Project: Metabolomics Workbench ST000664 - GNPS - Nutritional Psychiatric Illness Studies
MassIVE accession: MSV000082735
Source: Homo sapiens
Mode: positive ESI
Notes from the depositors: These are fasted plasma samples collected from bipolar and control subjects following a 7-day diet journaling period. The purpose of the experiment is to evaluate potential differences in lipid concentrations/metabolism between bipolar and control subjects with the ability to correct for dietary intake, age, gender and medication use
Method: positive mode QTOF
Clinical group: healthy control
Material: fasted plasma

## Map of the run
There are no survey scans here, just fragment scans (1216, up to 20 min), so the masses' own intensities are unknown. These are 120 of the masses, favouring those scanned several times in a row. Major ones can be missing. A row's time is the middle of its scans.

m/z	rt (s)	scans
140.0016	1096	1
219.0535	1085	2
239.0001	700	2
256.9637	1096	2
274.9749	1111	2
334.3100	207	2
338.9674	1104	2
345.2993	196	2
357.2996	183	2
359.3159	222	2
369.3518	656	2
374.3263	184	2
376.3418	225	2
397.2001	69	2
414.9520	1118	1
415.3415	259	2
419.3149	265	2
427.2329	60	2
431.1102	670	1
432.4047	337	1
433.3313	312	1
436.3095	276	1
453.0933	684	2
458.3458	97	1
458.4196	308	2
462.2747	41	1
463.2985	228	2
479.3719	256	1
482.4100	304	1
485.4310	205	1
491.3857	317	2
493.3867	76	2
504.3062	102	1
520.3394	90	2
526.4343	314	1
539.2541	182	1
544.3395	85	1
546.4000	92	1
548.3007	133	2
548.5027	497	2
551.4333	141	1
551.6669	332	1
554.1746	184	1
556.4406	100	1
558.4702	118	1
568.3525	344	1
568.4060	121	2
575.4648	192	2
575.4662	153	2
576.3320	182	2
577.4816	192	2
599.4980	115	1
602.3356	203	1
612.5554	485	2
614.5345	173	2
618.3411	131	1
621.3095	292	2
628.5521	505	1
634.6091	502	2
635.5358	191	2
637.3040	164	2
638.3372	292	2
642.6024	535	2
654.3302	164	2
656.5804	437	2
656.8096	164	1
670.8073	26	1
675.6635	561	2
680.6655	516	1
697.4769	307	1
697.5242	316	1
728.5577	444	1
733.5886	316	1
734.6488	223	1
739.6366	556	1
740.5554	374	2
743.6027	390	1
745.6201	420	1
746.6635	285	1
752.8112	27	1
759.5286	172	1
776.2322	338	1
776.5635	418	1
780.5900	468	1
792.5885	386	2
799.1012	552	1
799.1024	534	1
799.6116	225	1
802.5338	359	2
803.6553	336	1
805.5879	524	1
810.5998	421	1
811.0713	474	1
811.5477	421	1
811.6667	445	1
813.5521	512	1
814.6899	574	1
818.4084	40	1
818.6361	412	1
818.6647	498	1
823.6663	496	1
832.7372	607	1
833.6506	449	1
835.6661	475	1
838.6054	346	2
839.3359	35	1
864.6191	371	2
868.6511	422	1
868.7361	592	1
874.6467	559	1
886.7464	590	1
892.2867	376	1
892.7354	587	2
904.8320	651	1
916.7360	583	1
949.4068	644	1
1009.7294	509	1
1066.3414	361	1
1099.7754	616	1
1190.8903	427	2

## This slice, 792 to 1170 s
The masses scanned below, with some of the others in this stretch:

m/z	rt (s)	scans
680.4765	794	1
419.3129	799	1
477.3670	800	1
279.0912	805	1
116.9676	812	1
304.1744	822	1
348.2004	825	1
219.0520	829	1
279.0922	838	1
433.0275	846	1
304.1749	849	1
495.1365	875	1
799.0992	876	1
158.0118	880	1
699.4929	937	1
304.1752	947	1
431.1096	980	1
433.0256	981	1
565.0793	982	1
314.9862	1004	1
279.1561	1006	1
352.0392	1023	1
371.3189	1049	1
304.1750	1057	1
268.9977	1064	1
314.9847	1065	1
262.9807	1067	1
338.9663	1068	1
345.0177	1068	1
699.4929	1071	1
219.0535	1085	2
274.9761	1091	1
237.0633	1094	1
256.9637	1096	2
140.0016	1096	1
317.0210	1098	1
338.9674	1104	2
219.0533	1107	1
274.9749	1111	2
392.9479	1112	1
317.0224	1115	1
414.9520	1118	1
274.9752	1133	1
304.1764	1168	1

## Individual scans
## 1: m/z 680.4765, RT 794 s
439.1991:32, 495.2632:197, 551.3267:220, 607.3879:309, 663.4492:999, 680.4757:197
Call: Ion formula C42H67NO4P+; adduct and structure open.

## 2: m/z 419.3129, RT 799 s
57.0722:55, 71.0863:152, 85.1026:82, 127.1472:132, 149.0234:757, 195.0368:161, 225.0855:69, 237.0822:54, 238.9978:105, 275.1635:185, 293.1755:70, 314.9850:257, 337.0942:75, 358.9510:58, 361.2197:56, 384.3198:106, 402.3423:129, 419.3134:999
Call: [M+H]+ of C26H42O4; a weak lead is Diisononyl phthalate, CC(C)CCCCCCOC(=O)c1ccccc1C(=O)OCCCCCCC(C)C or something close to it. Likely class: Benzene and substituted derivatives.
Annotated peaks:
  419.3134 C26H43O4+ precursor
  293.1755 C17H25O4+
  275.1635 C17H23O3+
  149.0234 C8H5O3+
  127.1472 C9H19+
  71.0863 C5H11+

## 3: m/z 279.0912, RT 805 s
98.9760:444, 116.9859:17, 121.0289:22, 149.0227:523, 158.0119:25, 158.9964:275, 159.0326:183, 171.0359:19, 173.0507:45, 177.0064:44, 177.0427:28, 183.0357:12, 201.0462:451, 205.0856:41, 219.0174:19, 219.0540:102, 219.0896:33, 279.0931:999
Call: Reads as metal adduct ion.

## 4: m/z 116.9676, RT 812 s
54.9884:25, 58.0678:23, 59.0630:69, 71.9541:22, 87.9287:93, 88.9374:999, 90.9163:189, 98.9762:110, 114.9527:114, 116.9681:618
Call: Reads as inorganic or metal-containing ion.

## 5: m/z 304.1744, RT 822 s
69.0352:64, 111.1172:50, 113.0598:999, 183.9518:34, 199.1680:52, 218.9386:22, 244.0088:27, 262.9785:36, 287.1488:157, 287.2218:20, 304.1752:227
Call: Best ion formula, uncertain: C14H26NO6+. This spectrum alone may not be enough to confirm it.
Annotated peaks:
  304.1752 C14H26NO6+ precursor
  287.1488 C14H23O6+
  113.0598 C6H9O2+
  111.1172 C8H15+

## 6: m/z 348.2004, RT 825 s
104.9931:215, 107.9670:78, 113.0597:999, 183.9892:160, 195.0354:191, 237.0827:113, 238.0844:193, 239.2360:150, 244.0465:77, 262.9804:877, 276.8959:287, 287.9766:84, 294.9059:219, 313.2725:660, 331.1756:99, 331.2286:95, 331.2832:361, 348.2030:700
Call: [M+NH4]+ of C16H26O7; best candidate, uncertain: Tetraethylene glycol dimethacrylate, C=C(C)C(=O)OCCOCCOCCOCCOC(=O)C(=C)C.

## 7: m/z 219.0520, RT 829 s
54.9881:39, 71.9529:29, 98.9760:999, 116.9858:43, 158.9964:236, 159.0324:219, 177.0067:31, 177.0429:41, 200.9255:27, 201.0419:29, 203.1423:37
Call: Reads as metal adduct ion.

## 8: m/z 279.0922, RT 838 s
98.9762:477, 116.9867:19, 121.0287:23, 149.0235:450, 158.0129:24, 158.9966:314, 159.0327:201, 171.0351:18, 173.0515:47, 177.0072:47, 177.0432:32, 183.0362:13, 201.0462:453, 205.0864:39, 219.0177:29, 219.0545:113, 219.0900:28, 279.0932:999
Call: Ion formula C18H16OP+; adduct and structure open. Some main peaks are unassigned, so the spectrum may be mixed.

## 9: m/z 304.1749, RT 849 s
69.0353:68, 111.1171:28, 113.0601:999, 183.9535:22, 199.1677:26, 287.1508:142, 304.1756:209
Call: Likely C=C(C)C(=O)OCCOCCOCCOC(=O)C(=C)C (C14H22O6, [M+NH4]+).
Possible structures for C14H22O6 [M+NH4]+ (probability):
  C=C(C)C(=O)OCCOCCOCCOC(=O)C(=C)C 0.79
  not listed 0.21
Annotated peaks:
  304.1756 C14H26NO6+ precursor
  287.1508 C14H23O6+
  113.0601 C6H9O2+ (piece *CCOC(=O)C(=C)C)

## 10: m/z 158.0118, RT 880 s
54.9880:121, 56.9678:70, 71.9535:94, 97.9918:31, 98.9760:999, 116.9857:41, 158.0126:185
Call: Reads as inorganic or metal-containing ion.

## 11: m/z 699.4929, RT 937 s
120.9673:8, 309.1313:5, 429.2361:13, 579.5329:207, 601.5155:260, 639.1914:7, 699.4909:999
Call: Ion C37H73NaO8P+, likely [M+Na]+ of C37H73O8P; structure open. Likely class: Glycerophospholipids.
Annotated peaks:
  699.4909 C37H73NaO8P+ precursor
  601.5155 C37H70NaO4+
  579.5329 C35H72NaO4+
  429.2361 C20H39NaO6P+

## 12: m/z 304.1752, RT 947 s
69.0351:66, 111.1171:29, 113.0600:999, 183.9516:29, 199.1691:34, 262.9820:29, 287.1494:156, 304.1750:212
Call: Likely C=C(C)C(=O)OCCOCCOCCOC(=O)C(=C)C (C14H22O6, [M+NH4]+). Likely class: Carboxylic acids and derivatives.
Possible structures for C14H22O6 [M+NH4]+ (probability):
  C=C(C)C(=O)OCCOCCOCCOC(=O)C(=C)C 0.79
  not listed 0.21
Annotated peaks:
  304.1750 C14H26NO6+ precursor
  287.1494 C14H23O6+
  113.0600 C6H9O2+ (piece *CCOC(=O)C(=C)C)

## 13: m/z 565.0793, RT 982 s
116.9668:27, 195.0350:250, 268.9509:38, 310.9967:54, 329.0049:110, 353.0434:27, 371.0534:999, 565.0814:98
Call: Candidate ion formulas, none certain: C27H22N2O8PS+ 0.08.

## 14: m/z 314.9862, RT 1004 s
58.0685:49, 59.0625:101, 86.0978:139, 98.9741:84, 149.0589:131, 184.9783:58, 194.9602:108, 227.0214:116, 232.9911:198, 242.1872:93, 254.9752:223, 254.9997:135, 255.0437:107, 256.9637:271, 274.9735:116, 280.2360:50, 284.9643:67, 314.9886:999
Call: Reads as inorganic or metal-containing ion. This scan alone may not settle the call.

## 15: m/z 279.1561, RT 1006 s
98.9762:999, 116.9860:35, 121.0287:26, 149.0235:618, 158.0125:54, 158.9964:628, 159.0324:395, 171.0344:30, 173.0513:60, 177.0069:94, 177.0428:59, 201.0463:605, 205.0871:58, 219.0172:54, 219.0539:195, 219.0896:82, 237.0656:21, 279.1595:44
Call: Reads as calcium adduct ion (CaC10H27N2O4+).

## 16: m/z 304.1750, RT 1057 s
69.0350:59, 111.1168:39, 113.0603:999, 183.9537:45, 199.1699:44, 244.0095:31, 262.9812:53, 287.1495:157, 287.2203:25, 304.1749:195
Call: Likely C=C(C)C(=O)OCCOCCOCCOC(=O)C(=C)C (C14H22O6, [M+NH4]+). Likely class: Carboxylic acids and derivatives.
Possible structures for C14H22O6 [M+NH4]+ (probability):
  C=C(C)C(=O)OCCOCCOCCOC(=O)C(=C)C 0.79
  not listed 0.21
Annotated peaks:
  304.1749 C14H26NO6+ precursor
  287.1495 C14H23O6+
  199.1699 C12H23O2+
  113.0603 C6H9O2+ (piece *CCOC(=O)C(=C)C)

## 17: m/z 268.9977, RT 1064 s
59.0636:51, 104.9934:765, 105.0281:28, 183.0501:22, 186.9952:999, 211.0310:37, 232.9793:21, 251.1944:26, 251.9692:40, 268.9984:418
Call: Reads as salt cluster ion (C6H9O6Na4+).

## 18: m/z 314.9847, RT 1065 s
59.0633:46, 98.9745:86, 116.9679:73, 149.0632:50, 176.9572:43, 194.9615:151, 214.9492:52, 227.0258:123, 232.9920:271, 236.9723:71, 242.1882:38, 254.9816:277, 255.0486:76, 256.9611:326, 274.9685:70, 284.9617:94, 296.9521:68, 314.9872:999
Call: Reads as inorganic or metal-containing ion.

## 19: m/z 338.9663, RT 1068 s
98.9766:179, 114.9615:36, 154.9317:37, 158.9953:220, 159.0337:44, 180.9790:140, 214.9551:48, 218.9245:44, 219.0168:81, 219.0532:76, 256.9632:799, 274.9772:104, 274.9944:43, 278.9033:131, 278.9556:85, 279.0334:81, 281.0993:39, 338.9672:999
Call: Reads as inorganic or metal-containing ion.

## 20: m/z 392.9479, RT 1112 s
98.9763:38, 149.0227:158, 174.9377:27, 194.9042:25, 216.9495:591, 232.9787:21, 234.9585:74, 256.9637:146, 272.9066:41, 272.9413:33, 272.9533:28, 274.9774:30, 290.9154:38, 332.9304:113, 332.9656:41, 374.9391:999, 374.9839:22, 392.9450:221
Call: Reads as inorganic or metal-containing ion.

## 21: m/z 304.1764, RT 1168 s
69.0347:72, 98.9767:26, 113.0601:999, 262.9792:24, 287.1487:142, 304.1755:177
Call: Likely C=C(C)C(=O)OCCOCCOCCOC(=O)C(=C)C (C14H22O6, [M+NH4]+). Likely class: Carboxylic acids and derivatives.
Possible structures for C14H22O6 [M+NH4]+ (probability):
  C=C(C)C(=O)OCCOCCOCCOC(=O)C(=C)C 0.79
  not listed 0.21
Annotated peaks:
  304.1755 C14H26NO6+ precursor
  287.1487 C14H23O6+
  113.0601 C6H9O2+ (piece *CCOC(=O)C(=C)C)

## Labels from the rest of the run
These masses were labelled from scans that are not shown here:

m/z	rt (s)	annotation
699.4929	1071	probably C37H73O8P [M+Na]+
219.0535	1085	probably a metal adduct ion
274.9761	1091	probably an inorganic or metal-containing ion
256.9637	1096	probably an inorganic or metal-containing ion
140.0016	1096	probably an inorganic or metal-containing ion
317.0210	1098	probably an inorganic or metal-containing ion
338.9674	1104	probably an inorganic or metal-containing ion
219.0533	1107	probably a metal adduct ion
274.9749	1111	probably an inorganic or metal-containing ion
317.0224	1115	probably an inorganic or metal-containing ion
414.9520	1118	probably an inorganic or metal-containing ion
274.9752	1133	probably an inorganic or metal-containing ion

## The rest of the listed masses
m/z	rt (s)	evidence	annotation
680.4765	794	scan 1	probably C42H67NO4P+
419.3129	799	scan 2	tentatively Diisononyl phthalate or an isomer, C26H42O4 [M+H]+, usually a lab contaminant
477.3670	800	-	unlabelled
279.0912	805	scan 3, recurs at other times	probably a metal adduct ion (perhaps background, or a peak's tail)
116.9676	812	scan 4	probably an inorganic or metal-containing ion
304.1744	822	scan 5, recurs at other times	tentatively C14H26NO6+ (perhaps background, or a peak's tail)
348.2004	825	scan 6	tentatively Tetraethylene glycol dimethacrylate, C16H26O7 [M+NH4]+, usually a lab contaminant
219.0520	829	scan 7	probably a metal adduct ion
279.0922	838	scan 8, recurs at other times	probably C18H16OP+ (the spectrum may be mixed) (perhaps background, or a peak's tail)
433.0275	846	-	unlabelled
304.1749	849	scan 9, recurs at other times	likely C=C(C)C(=O)OCCOCCOCCOC(=O)C(=C)C, C14H22O6 [M+NH4]+, usually a lab contaminant (perhaps background, or a peak's tail)
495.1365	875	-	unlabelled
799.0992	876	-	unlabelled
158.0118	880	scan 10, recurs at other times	probably an inorganic or metal-containing ion (perhaps background, or a peak's tail)
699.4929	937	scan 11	probably C37H73O8P [M+Na]+
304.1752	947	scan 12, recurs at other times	likely C=C(C)C(=O)OCCOCCOCCOC(=O)C(=C)C, C14H22O6 [M+NH4]+, usually a lab contaminant (perhaps background, or a peak's tail)
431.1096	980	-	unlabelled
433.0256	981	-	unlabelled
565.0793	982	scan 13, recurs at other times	unlabelled (perhaps background, or a peak's tail)
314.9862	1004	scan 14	probably an inorganic or metal-containing ion
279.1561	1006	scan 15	probably a calcium adduct ion
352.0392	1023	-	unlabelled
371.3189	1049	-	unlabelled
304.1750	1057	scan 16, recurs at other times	likely C=C(C)C(=O)OCCOCCOCCOC(=O)C(=C)C, C14H22O6 [M+NH4]+, usually a lab contaminant (perhaps background, or a peak's tail)
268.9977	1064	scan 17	probably a salt cluster ion
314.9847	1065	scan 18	probably an inorganic or metal-containing ion
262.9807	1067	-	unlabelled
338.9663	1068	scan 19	probably an inorganic or metal-containing ion
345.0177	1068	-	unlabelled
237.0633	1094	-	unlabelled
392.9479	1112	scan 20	probably an inorganic or metal-containing ion
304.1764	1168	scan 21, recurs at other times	likely C=C(C)C(=O)OCCOCCOCCOC(=O)C(=C)C, C14H22O6 [M+NH4]+, usually a lab contaminant (perhaps background, or a peak's tail)